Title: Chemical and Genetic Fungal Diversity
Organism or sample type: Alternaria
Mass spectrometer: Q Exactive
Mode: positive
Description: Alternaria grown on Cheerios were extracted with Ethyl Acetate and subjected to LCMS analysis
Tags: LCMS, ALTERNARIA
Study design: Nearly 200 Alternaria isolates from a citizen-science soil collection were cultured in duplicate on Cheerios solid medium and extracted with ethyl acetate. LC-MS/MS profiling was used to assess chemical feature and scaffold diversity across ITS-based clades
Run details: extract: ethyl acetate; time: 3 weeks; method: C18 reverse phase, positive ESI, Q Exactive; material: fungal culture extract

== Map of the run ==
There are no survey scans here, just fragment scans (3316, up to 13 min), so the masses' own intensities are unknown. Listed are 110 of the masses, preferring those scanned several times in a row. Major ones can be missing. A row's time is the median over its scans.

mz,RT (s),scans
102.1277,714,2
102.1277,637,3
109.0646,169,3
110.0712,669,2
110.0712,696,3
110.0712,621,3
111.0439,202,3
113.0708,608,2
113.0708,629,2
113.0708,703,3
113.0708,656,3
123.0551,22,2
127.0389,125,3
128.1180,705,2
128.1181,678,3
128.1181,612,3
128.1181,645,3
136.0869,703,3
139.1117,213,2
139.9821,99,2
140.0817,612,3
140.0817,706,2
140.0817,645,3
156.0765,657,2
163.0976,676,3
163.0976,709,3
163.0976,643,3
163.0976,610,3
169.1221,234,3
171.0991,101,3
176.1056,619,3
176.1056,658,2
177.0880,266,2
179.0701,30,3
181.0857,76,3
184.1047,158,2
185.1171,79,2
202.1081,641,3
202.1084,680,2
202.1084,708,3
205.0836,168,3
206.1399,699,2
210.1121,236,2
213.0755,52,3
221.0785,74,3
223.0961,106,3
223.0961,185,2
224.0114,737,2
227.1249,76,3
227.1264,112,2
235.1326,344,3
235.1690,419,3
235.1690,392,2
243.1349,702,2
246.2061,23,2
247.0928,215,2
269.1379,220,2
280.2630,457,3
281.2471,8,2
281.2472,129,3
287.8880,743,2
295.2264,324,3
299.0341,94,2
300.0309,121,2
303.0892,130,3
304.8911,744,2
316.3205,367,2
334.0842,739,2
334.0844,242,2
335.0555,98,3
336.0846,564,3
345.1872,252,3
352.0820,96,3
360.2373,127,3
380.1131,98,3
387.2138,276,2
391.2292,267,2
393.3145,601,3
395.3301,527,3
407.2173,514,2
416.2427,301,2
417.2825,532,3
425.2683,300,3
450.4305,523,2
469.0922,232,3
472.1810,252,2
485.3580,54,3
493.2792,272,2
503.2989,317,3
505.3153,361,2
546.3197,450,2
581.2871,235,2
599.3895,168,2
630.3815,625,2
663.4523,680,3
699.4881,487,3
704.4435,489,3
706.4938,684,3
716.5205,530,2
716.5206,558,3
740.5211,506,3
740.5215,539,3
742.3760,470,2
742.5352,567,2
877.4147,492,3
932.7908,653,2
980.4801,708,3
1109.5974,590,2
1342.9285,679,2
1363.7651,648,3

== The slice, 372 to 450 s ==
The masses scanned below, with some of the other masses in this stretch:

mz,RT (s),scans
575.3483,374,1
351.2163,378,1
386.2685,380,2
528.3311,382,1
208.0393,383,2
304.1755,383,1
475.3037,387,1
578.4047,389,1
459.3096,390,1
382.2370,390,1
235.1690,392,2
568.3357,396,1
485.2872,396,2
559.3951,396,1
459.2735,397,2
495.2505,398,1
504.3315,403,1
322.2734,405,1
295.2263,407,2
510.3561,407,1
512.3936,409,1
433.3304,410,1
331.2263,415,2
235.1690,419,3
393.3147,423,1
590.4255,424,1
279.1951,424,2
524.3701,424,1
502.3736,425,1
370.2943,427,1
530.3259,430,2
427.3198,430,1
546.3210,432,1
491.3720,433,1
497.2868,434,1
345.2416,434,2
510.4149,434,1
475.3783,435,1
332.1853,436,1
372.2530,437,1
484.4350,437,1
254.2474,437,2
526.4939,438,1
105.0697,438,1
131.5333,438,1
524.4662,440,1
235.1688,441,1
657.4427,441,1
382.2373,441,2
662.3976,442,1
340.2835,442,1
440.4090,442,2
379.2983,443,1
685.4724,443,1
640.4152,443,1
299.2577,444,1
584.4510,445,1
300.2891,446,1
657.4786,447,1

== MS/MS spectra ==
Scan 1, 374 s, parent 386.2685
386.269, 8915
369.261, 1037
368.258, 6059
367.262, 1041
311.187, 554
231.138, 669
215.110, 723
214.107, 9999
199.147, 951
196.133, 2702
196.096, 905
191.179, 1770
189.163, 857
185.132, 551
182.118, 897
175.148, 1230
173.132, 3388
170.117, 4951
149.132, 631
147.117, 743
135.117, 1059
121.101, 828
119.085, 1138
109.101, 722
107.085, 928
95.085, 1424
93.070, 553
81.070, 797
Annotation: Ion C24H36NO3+, likely [M+H]+ of C24H35NO3; structure open. Confidence 0.90.
Peak formulas, by exact mass: 386.269 C24H36NO3+ precursor; 368.258 C24H34NO2+ (loss of H2O); 231.138 C15H19O2+; 199.147 C15H19+; 196.133 C11H18NO2+; 196.096 C10H14NO3+; 191.179 C14H23+; 189.163 C14H21+; 185.132 C14H17+; 182.118 C10H16NO2+; 175.148 C13H19+; 173.132 C13H17+; 170.117 C9H16NO2+; 149.132 C11H17+; 147.117 C11H15+; 135.117 C10H15+; 121.101 C9H13+; 119.085 C9H11+; 109.101 C8H13+; 107.085 C8H11+; 95.085 C7H11+; 93.070 C7H9+; 81.070 C6H9+

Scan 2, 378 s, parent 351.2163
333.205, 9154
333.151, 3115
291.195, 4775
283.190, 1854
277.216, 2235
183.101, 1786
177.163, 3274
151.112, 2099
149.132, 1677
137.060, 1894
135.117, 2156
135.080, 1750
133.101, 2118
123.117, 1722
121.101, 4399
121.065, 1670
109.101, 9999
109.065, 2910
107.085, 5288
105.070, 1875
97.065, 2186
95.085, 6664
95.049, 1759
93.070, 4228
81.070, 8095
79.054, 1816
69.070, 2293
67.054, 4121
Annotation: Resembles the [M+H-2H2O]+ spectrum of FA 18:2;O3 (m/z 293.2111); the precursor differs by +C2H2O2. Ion formula C20H31O5+. The scaffold is a hypothesis.
Peak formulas, by exact mass: 333.205 C20H29O4+ (loss of H2O); 183.101 C10H15O3+; 151.112 C10H15O+; 149.132 C11H17+; 137.060 C8H9O2+; 135.117 C10H15+; 135.080 C9H11O+; 133.101 C10H13+; 123.117 C9H15+; 121.101 C9H13+; 121.065 C8H9O+; 109.101 C8H13+; 109.065 C7H9O+; 107.085 C8H11+; 105.070 C8H9+; 97.065 C6H9O+; 95.085 C7H11+; 95.049 C6H7O+; 93.070 C7H9+; 81.070 C6H9+; 79.054 C6H7+; 69.070 C5H9+; 67.054 C5H7+

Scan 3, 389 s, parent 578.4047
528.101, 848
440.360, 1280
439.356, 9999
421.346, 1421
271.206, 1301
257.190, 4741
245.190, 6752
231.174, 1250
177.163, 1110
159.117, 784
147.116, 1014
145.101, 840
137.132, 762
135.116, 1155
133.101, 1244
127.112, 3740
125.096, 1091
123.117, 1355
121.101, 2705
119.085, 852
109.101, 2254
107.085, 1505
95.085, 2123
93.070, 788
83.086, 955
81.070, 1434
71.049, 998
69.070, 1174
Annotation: The ion is C33H56NO7+. Confidence 0.98.
Peak formulas, by exact mass: 439.356 C30H47O2+; 421.346 C30H45O+; 271.206 C19H27O+; 257.190 C18H25O+; 245.190 C17H25O+; 231.174 C16H23O+; 177.163 C13H21+; 159.117 C12H15+; 147.116 C11H15+; 145.101 C11H13+; 137.132 C10H17+; 135.116 C10H15+; 133.101 C10H13+; 127.112 C8H15O+; 125.096 C8H13O+; 123.117 C9H15+; 121.101 C9H13+; 119.085 C9H11+; 109.101 C8H13+; 107.085 C8H11+; 95.085 C7H11+; 93.070 C7H9+; 83.086 C6H11+; 81.070 C6H9+; 71.049 C4H7O+; 69.070 C5H9+

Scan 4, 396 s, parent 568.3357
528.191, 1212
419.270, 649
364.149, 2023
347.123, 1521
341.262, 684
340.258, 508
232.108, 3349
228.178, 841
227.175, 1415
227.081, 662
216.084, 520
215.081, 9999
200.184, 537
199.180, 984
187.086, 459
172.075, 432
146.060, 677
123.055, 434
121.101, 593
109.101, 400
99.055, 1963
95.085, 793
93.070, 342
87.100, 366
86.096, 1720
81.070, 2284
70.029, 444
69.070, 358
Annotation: Small ions: 121.101 C9H13+, 99.055 C4H7N2O+, 95.085 C7H11+, 86.096 C5H12N+, 81.070 C6H9+.

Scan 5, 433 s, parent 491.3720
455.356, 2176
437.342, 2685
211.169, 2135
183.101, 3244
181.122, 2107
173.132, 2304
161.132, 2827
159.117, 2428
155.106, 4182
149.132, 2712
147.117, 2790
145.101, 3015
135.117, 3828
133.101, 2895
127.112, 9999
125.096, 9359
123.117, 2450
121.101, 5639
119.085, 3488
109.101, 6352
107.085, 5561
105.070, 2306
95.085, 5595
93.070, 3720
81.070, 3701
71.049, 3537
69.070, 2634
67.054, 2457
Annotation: Level 3: related to the [M+H-H2O]+ ion of Panaxatriol, CC1(C)CCCC(C)(C2CCC3(C)C2C(O)CC2C4(C)CCC(O)C(C)(C)C4C(O)CC23C)O1, with +O2 (+31.9898 Da). Ion formula C30H51O5+. The formula is firmer than the structure.
Peak formulas, by exact mass: 437.342 C30H45O2+ (loss of 3 H2O); 183.101 C10H15O3+; 181.122 C11H17O2+; 173.132 C13H17+; 161.132 C12H17+; 159.117 C12H15+; 155.106 C9H15O2+; 149.132 C11H17+; 147.117 C11H15+; 145.101 C11H13+; 135.117 C10H15+; 133.101 C10H13+; 127.112 C8H15O+; 123.117 C9H15+; 121.101 C9H13+; 119.085 C9H11+; 109.101 C8H13+; 107.085 C8H11+; 105.070 C8H9+; 95.085 C7H11+; 93.070 C7H9+; 81.070 C6H9+; 69.070 C5H9+; 67.054 C5H7+

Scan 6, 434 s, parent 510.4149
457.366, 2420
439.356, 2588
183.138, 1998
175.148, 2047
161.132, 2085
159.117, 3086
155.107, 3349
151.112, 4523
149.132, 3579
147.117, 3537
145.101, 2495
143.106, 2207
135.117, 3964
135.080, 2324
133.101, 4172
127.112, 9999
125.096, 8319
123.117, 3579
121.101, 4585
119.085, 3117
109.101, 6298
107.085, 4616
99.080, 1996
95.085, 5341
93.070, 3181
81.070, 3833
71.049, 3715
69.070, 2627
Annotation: The ion is C30H56NO5+. Confidence 0.99.
Peak formulas, by exact mass: 457.366 C30H49O3+ (loss of 2 H2O + NH3); 439.356 C30H47O2+; 183.138 C11H19O2+; 175.148 C13H19+; 161.132 C12H17+; 159.117 C12H15+; 155.107 C9H15O2+; 151.112 C10H15O+; 149.132 C11H17+; 147.117 C11H15+; 145.101 C11H13+; 143.106 C8H15O2+; 135.117 C10H15+; 135.080 C9H11O+; 133.101 C10H13+; 127.112 C8H15O+; 125.096 C8H13O+; 123.117 C9H15+; 121.101 C9H13+; 119.085 C9H11+; 109.101 C8H13+; 107.085 C8H11+; 99.080 C6H11O+; 95.085 C7H11+; 93.070 C7H9+; 81.070 C6H9+; 71.049 C4H7O+; 69.070 C5H9+

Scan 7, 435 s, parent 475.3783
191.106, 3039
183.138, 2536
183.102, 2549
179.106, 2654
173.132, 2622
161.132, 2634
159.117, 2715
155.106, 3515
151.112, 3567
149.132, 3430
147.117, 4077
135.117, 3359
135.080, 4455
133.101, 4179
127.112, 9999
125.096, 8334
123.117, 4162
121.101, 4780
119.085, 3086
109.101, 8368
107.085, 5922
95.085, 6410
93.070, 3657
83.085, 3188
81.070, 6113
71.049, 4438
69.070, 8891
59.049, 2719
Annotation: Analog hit: Panaxatriol | CC1(C)CCCC(C)(C2CCC3(C)C2C(O)CC2C4(C)CCC(O)C(C)(C)C4C(O)CC23C)O1 | [M+H-H2O]+ | delta +15.9949 | +O. That gives C30H51O4+. The formula is firmer than the structure.
Peak formulas, by exact mass: 173.132 C13H17+; 161.132 C12H17+; 159.117 C12H15+; 151.112 C10H15O+; 149.132 C11H17+; 147.117 C11H15+; 135.117 C10H15+; 135.080 C9H11O+; 133.101 C10H13+; 127.112 C8H15O+; 125.096 C8H13O+; 123.117 C9H15+; 121.101 C9H13+; 119.085 C9H11+; 109.101 C8H13+; 107.085 C8H11+; 95.085 C7H11+; 93.070 C7H9+; 81.070 C6H9+; 71.049 C4H7O+; 69.070 C5H9+; 59.049 C3H7O+

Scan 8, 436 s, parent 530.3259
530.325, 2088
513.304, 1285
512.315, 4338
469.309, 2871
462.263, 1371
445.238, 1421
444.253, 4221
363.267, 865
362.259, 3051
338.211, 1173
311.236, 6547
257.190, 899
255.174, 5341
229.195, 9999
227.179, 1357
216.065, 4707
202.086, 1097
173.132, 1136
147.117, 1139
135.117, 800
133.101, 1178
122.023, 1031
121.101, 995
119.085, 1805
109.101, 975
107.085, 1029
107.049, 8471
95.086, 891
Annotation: The ion is C34H44NO4+. Confidence 0.99.
Peak formulas, by exact mass: 530.325 C34H44NO4+ precursor; 512.315 C34H42NO3+ (loss of H2O); 469.309 C33H41O2+ (loss of CH3NO2); 462.263 C29H36NO4+ (loss of C5H8); 445.238 C29H33O4+ (loss of C5H11N); 444.253 C29H34NO3+ (loss of C5H10O); 363.267 C26H35O+; 362.259 C26H34O+•; 338.211 C22H28NO2+; 311.236 C22H31O+; 257.190 C18H25O+; 255.174 C18H23O+; 229.195 C17H25+; 227.179 C17H23+; 216.065 C12H10NO3+; 202.086 C12H12NO2+; 173.132 C13H17+; 147.117 C11H15+; 135.117 C10H15+; 133.101 C10H13+; 122.023 C6H4NO2+; 121.101 C9H13+; 119.085 C9H11+; 109.101 C8H13+; 107.085 C8H11+; 107.049 C7H7O+; 95.086 C7H11+

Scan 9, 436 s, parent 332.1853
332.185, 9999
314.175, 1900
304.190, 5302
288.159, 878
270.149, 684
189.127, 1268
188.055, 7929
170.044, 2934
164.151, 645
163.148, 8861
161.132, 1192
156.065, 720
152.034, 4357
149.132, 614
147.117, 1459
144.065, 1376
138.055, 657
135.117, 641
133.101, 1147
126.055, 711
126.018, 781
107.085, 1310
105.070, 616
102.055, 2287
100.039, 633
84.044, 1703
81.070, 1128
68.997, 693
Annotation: The ion is C19H26NO4+. Confidence 1.00.
Peak formulas, by exact mass: 332.185 C19H26NO4+ precursor; 314.175 C19H24NO3+ (loss of H2O); 304.190 C18H26NO3+ (loss of CO); 288.159 C17H22NO3+ (loss of C2H4O); 270.149 C17H20NO2+ (loss of C2H6O2); 189.127 C13H17O+; 170.044 C7H8NO4+; 163.148 C12H19+; 161.132 C12H17+; 156.065 C7H10NO3+; 152.034 C7H6NO3+; 149.132 C11H17+; 147.117 C11H15+; 144.065 C6H10NO3+; 138.055 C7H8NO2+; 135.117 C10H15+; 133.101 C10H13+; 126.055 C6H8NO2+; 126.018 C5H4NO3+; 107.085 C8H11+; 105.070 C8H9+; 102.055 C4H8NO2+; 100.039 C4H6NO2+; 84.044 C4H6NO+; 81.070 C6H9+; 68.997 C3HO2+

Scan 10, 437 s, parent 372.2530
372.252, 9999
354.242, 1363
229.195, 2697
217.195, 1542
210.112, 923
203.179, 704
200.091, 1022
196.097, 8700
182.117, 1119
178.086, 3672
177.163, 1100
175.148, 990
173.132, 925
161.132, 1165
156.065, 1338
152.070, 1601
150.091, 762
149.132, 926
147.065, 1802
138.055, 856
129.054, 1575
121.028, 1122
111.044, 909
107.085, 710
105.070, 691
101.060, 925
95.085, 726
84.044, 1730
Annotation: Ion C23H34NO3+, likely [M+H]+ of C23H33NO3; structure open. Confidence 0.86.
Peak formulas, by exact mass: 372.252 C23H34NO3+ precursor; 354.242 C23H32NO2+ (loss of H2O); 229.195 C17H25+; 217.195 C16H25+; 210.112 C11H16NO3+; 203.179 C15H23+; 196.097 C10H14NO3+; 182.117 C10H16NO2+; 178.086 C10H12NO2+; 177.163 C13H21+; 175.148 C13H19+; 173.132 C13H17+; 161.132 C12H17+; 156.065 C7H10NO3+; 152.070 C8H10NO2+; 150.091 C9H12NO+; 149.132 C11H17+; 138.055 C7H8NO2+; 129.054 C6H9O3+; 121.028 C7H5O2+; 111.044 C6H7O2+; 107.085 C8H11+; 105.070 C8H9+; 101.060 C5H9O2+; 95.085 C7H11+; 84.044 C4H6NO+

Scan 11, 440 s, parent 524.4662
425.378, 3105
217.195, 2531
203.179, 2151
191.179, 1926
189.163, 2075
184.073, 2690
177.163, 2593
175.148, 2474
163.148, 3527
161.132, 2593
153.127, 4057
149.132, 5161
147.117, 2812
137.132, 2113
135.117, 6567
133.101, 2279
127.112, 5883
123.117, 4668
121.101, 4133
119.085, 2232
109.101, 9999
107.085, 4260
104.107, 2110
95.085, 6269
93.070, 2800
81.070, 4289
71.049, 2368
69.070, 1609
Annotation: Best ion formula, uncertain: C32H62NO4+. Confidence 0.63.
Peak formulas, by exact mass: 425.378 C30H49O+; 217.195 C16H25+; 203.179 C15H23+; 191.179 C14H23+; 189.163 C14H21+; 177.163 C13H21+; 175.148 C13H19+; 163.148 C12H19+; 161.132 C12H17+; 153.127 C10H17O+; 149.132 C11H17+; 147.117 C11H15+; 137.132 C10H17+; 135.117 C10H15+; 133.101 C10H13+; 127.112 C8H15O+; 123.117 C9H15+; 121.101 C9H13+; 119.085 C9H11+; 109.101 C8H13+; 107.085 C8H11+; 95.085 C7H11+; 93.070 C7H9+; 81.070 C6H9+; 71.049 C4H7O+; 69.070 C5H9+

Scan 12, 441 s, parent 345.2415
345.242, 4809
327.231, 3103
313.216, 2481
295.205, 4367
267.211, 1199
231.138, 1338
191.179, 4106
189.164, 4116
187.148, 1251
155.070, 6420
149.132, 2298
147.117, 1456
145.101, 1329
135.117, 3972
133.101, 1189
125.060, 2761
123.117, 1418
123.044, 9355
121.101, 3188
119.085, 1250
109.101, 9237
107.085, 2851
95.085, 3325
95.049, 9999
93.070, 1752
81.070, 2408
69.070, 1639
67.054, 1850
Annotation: The ion is C22H33O3+. Confidence 1.00. Likely class: Prenol lipids. Possibly formed in the source.
Peak formulas, by exact mass: 345.242 C22H33O3+ precursor; 327.231 C22H31O2+ (loss of H2O); 313.216 C21H29O2+ (loss of CH4O); 295.205 C21H27O+; 267.211 C20H27+ (loss of C2H6O3); 231.138 C15H19O2+; 191.179 C14H23+; 189.164 C14H21+; 187.148 C14H19+; 155.070 C8H11O3+; 149.132 C11H17+; 147.117 C11H15+; 145.101 C11H13+; 135.117 C10H15+; 133.101 C10H13+; 125.060 C7H9O2+; 123.117 C9H15+; 123.044 C7H7O2+; 121.101 C9H13+; 119.085 C9H11+; 109.101 C8H13+; 107.085 C8H11+; 95.085 C7H11+; 95.049 C6H7O+; 93.070 C7H9+; 81.070 C6H9+; 69.070 C5H9+; 67.054 C5H7+

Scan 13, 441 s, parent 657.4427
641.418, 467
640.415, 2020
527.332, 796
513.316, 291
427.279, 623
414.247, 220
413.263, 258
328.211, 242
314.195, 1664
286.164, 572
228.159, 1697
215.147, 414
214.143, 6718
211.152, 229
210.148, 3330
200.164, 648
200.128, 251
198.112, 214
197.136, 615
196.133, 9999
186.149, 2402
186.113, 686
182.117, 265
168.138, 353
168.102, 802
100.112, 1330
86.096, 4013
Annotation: Ion C33H61N4O9+, likely [M+NH4]+ of C33H57N3O9; structure open. Confidence 0.99. Likely class: Peptidomimetics.
Candidates for C33H57N3O9 [M+NH4]+, with the chance of each: Enniatin B, CC(C)C1OC(=O)C(C(C)C)N(C)C(=O)C(C(C)C)OC(=O)C(C(C)C)N(C)C(=O)C(C(C)C)OC(=O)C(C(C)C)N(C)C1=O: 0.13; CCC(C)C1C(=O)OC(C(C)C)C(=O)N(C)C(C(C)C)C(=O)OC(C(C)C)C(=O)N(C)C(CC)C(=O)OC(C(C)C)C(=O)N1C (in silico): 0.04; CCC(C)C1C(=O)OC(C(C)C)C(=O)N(C)C(C(C)CC)C(=O)OC(C(C)C)C(=O)N(C)C(C)C(=O)OC(C(C)C)C(=O)N1C: 0.04; not listed: 0.79
Peak formulas, by exact mass: 640.415 C33H58N3O9+ (loss of NH3); 527.332 C27H47N2O8+; 427.279 C22H39N2O6+; 314.195 C16H28NO5+; 286.164 C14H24NO5+; 228.159 C12H22NO3+; 214.143 C11H20NO3+; 210.148 C12H20NO2+; 200.164 C11H22NO2+; 196.133 C11H18NO2+; 186.149 C10H20NO2+; 186.113 C9H16NO3+; 168.102 C9H14NO2+; 100.112 C6H14N+; 86.096 C5H12N+

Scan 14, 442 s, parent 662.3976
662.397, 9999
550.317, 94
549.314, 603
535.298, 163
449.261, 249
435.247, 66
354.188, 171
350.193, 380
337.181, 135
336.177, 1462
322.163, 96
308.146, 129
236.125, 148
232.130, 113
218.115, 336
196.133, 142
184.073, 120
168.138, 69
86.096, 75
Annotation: Appears at about the same time as scan 13, and together they fit one molecule, C33H57N3O9, as [M+NH4]+ there and [M+Na]+ here. That would make the ion C33H57N3NaO9+.
Peak formulas, by exact mass: 662.397 C33H57N3NaO9+ precursor; 549.314 C27H46N2NaO8+; 535.298 C26H44N2NaO8+; 449.261 C22H38N2NaO6+; 435.247 C21H36N2NaO6+; 354.188 C16H29NNaO6+; 350.193 C17H29NNaO5+; 336.177 C16H27NNaO5+; 322.163 C15H25NNaO5+; 308.146 C14H23NNaO5+; 236.125 C11H19NNaO3+; 232.130 C12H19NNaO2+; 218.115 C11H17NNaO2+; 196.133 C11H18NO2+; 168.138 C10H18NO+; 86.096 C5H12N+

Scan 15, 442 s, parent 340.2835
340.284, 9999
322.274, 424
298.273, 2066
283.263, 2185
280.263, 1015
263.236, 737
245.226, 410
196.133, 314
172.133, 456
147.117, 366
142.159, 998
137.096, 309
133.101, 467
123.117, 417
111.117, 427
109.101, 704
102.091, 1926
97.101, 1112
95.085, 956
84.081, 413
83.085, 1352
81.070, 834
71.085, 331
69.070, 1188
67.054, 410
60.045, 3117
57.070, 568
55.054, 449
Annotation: The ion is C20H38NO3+. Confidence 0.94.
Peak formulas, by exact mass: 340.284 C20H38NO3+ precursor; 322.274 C20H36NO2+ (loss of H2O); 298.273 C18H36NO2+ (loss of C2H2O); 283.263 C18H35O2+ (loss of C2H3NO); 280.263 C18H34NO+ (loss of C2H4O2); 263.236 C18H31O+ (loss of C2H7NO2); 245.226 C18H29+; 196.133 C11H18NO2+; 172.133 C9H18NO2+; 147.117 C11H15+; 142.159 C9H20N+; 137.096 C9H13O+; 133.101 C10H13+; 123.117 C9H15+; 111.117 C8H15+; 109.101 C8H13+; 102.091 C5H12NO+; 97.101 C7H13+; 95.085 C7H11+; 84.081 C5H10N+; 83.085 C6H11+; 81.070 C6H9+; 71.085 C5H11+; 69.070 C5H9+; 67.054 C5H7+; 60.045 C2H6NO+; 57.070 C4H9+; 55.054 C4H7+

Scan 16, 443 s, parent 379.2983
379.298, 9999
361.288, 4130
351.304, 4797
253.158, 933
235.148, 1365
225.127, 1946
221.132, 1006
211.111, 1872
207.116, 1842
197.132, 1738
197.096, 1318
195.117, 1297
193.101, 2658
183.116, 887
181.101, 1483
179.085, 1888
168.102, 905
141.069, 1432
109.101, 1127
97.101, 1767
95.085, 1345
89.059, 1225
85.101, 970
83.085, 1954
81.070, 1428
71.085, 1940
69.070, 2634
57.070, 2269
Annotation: The ion is C27H39O+. Confidence 0.92.
Peak formulas, by exact mass: 379.298 C27H39O+ precursor; 361.288 C27H37+ (loss of H2O); 351.304 C26H39+ (loss of CO); 253.158 C18H21O+; 235.148 C18H19+; 225.127 C16H17O+; 221.132 C17H17+; 211.111 C15H15O+; 207.116 C16H15+; 197.132 C15H17+; 197.096 C14H13O+; 195.117 C15H15+; 193.101 C15H13+; 183.116 C14H15+; 181.101 C14H13+; 179.085 C14H11+; 141.069 C11H9+; 109.101 C8H13+; 97.101 C7H13+; 95.085 C7H11+; 85.101 C6H13+; 83.085 C6H11+; 81.070 C6H9+; 71.085 C5H11+; 69.070 C5H9+; 57.070 C4H9+

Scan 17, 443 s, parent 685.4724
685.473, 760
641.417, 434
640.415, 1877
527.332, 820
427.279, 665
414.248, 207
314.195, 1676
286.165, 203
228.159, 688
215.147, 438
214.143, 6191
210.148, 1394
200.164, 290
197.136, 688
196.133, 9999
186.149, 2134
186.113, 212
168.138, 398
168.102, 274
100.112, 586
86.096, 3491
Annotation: The ion is C35H65N4O9+. Confidence 0.99. Likely class: Peptidomimetics.
Peak formulas, by exact mass: 685.473 C35H65N4O9+ precursor; 640.415 C33H58N3O9+ (loss of C2H7N); 527.332 C27H47N2O8+; 427.279 C22H39N2O6+; 314.195 C16H28NO5+; 228.159 C12H22NO3+; 214.143 C11H20NO3+; 210.148 C12H20NO2+; 196.133 C11H18NO2+; 186.149 C10H20NO2+; 100.112 C6H14N+; 86.096 C5H12N+

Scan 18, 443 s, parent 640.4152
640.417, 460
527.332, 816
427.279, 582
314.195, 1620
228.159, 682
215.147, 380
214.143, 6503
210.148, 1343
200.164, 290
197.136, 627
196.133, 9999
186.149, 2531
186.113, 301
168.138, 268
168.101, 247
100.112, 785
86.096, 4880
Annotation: Elutes with scan 13, and the two masses fit one molecule, C33H57N3O9, as [M+NH4]+ there and [M+H]+ here. Putatively Enniatin B (C33H57N3O9, [M+H]+): CC(C)C1OC(=O)C(C(C)C)N(C)C(=O)C(C(C)C)OC(=O)C(C(C)C)N(C)C(=O)C(C(C)C)OC(=O)C(C(C)C)N(C)C1=O. Compound class: Organic acids and derivatives / Peptidomimetics.
Peak formulas, by exact mass: 640.417 C33H58N3O9+ precursor; 527.332 C27H47N2O8+; 427.279 C22H39N2O6+; 314.195 C16H28NO5+; 214.143 C11H20NO3+; 196.133 C11H18NO2+; 186.149 C10H20NO2+; 168.138 C10H18NO+; 86.096 C5H12N+

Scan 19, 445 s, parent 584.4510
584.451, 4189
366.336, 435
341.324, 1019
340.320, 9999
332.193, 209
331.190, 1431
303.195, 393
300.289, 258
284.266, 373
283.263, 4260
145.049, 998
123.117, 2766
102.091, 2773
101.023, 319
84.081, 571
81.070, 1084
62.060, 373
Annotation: Ion C33H62NO7+, likely [M+H]+ of C33H61NO7; structure open. Confidence 0.93. Likely class: Fatty Acyls.
Candidates for C33H61NO7 [M+H]+, with the chance of each: CCCCCCCCCCCCCCCC(=O)OCCN1C(C)(C)CC(OC(=O)CCC(=O)OCCO)CC1(C)C (in silico): 0.19; not listed: 0.81
Peak formulas, by exact mass: 584.451 C33H62NO7+ precursor; 366.336 C23H44NO2+; 340.320 C21H42NO2+; 283.263 C18H35O2+; 145.049 C6H9O4+; 123.117 C9H15+; 102.091 C5H12NO+; 84.081 C5H10N+; 81.070 C6H9+

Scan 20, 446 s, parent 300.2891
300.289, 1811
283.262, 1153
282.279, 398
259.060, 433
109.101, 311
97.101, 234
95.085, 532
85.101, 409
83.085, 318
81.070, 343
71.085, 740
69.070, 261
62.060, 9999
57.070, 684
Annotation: [M+H]+, C18H37NO2, CCCCCCCCCCCCCCCC(=O)NCCO, Palmitoylethanolamide [level 2] The spectrum does not place double bonds or branches. (Organic acids and derivatives > Carboximidic acids and derivatives).
Peak formulas, by exact mass: 300.289 C18H38NO2+ precursor; 283.262 C18H35O2+ (loss of NH3); 282.279 C18H36NO+ (loss of H2O); 109.101 C8H13+; 97.101 C7H13+; 95.085 C7H11+; 85.101 C6H13+; 83.085 C6H11+; 81.070 C6H9+; 71.085 C5H11+; 69.070 C5H9+; 62.060 C2H8NO+; 57.070 C4H9+

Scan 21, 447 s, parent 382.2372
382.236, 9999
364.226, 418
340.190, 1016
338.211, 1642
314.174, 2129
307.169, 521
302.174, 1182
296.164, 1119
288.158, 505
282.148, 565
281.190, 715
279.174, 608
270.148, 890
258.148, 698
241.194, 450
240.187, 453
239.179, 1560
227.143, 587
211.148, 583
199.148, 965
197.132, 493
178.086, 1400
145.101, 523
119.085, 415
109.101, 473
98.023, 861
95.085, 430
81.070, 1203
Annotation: The ion is C24H32NO3+. Confidence 1.00.
Peak formulas, by exact mass: 382.236 C24H32NO3+ precursor; 364.226 C24H30NO2+ (loss of H2O); 340.190 C21H26NO3+ (loss of C3H6); 338.211 C22H28NO2+ (loss of C2H4O); 314.174 C19H24NO3+ (loss of C5H8); 307.169 C21H23O2+ (loss of C3H9NO); 302.174 C18H24NO3+ (loss of C6H8); 296.164 C19H22NO2+ (loss of C5H10O); 282.148 C18H20NO2+; 281.190 C20H25O+; 279.174 C20H23O+; 270.148 C17H20NO2+; 258.148 C16H20NO2+; 241.194 C18H25+; 240.187 C18H24+•; 239.179 C18H23+; 227.143 C16H19O+; 211.148 C16H19+; 199.148 C15H19+; 197.132 C15H17+; 178.086 C10H12NO2+; 145.101 C11H13+; 119.085 C9H11+; 109.101 C8H13+; 98.023 C4H4NO2+; 95.085 C7H11+; 81.070 C6H9+

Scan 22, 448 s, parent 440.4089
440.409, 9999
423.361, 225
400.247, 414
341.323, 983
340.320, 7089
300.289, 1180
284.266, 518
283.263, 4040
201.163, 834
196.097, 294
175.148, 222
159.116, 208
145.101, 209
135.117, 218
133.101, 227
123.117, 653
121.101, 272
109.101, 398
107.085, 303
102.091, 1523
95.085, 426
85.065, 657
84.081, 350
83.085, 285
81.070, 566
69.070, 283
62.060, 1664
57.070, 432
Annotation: Ion C27H54NO3+, likely [M+H]+ of C27H53NO3; structure open. Confidence 0.94.
Candidates for C27H53NO3 [M+H]+, with the chance of each: CCCCCCCCCCCCCCCC(=O)OCCN1C(C)(C)CC(O)CC1(C)C (in silico): 0.20; not listed: 0.80
Peak formulas, by exact mass: 440.409 C27H54NO3+ precursor; 340.320 C21H42NO2+; 300.289 C18H38NO2+; 283.263 C18H35O2+; 201.163 C15H21+; 123.117 C9H15+; 109.101 C8H13+; 107.085 C8H11+; 102.091 C5H12NO+; 95.085 C7H11+; 85.065 C5H9O+; 84.081 C5H10N+; 83.085 C6H11+; 81.070 C6H9+; 62.060 C2H8NO+; 57.070 C4H9+

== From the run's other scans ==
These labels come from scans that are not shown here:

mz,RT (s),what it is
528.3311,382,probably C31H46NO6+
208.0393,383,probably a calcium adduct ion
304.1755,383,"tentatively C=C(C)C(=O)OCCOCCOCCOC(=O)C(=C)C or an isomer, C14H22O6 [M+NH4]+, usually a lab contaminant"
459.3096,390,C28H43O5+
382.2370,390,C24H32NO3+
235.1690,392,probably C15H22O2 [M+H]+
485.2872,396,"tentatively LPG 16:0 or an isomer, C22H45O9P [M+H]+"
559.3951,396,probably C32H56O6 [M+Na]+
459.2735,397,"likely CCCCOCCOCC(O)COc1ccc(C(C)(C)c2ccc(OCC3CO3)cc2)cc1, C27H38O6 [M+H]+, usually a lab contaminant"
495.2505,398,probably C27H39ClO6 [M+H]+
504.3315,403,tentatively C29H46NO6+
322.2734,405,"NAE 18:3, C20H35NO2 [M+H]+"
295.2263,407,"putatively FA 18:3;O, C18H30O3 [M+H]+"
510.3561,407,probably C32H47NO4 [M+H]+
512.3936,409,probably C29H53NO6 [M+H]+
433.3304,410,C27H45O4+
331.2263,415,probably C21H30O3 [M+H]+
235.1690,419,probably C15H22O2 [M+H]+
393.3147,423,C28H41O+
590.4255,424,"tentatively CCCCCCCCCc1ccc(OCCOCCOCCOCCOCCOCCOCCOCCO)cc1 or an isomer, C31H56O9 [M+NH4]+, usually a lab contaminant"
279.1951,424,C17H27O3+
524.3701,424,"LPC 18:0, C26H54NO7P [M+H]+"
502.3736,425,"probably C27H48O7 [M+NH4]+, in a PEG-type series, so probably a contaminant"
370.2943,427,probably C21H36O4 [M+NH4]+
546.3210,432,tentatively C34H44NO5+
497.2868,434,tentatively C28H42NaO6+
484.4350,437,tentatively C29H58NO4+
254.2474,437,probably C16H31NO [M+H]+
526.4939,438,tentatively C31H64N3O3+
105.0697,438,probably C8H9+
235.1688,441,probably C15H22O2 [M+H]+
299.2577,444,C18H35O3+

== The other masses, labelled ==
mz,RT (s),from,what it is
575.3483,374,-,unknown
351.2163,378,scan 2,C20H31O5+
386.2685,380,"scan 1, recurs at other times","probably C24H35NO3 [M+H]+ (perhaps background, or a peak's tail)"
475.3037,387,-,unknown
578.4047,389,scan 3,C33H56NO7+
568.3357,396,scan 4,unknown
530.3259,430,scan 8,C34H44NO4+
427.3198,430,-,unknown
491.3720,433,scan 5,C30H51O5+
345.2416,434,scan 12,C22H33O3+
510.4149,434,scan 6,C30H56NO5+
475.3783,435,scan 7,C30H51O4+
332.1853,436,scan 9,C19H26NO4+
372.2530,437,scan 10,probably C23H33NO3 [M+H]+
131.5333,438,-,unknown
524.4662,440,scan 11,tentatively C32H62NO4+
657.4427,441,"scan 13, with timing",probably [M+NH4]+ of the molecule that gives 640.4152 (putatively Enniatin B)
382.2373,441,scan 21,C24H32NO3+
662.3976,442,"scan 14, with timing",probably [M+Na]+ of the molecule that gives 640.4152 (putatively Enniatin B)
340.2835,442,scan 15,C20H38NO3+
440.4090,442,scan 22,probably C27H53NO3 [M+H]+
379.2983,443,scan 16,C27H39O+
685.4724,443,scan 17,C35H65N4O9+
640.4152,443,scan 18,"putatively Enniatin B, C33H57N3O9 [M+H]+"
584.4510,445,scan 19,probably C33H61NO7 [M+H]+
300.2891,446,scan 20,"putatively Palmitoylethanolamide or an isomer, C18H37NO2 [M+H]+"
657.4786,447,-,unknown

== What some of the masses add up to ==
- At 443 s, 3 masses probably come from one molecule, putatively Enniatin B (C33H57N3O9): 640.4152 [M+H]+, 662.3976 [M+Na]+ and 657.4427 [M+NH4]+.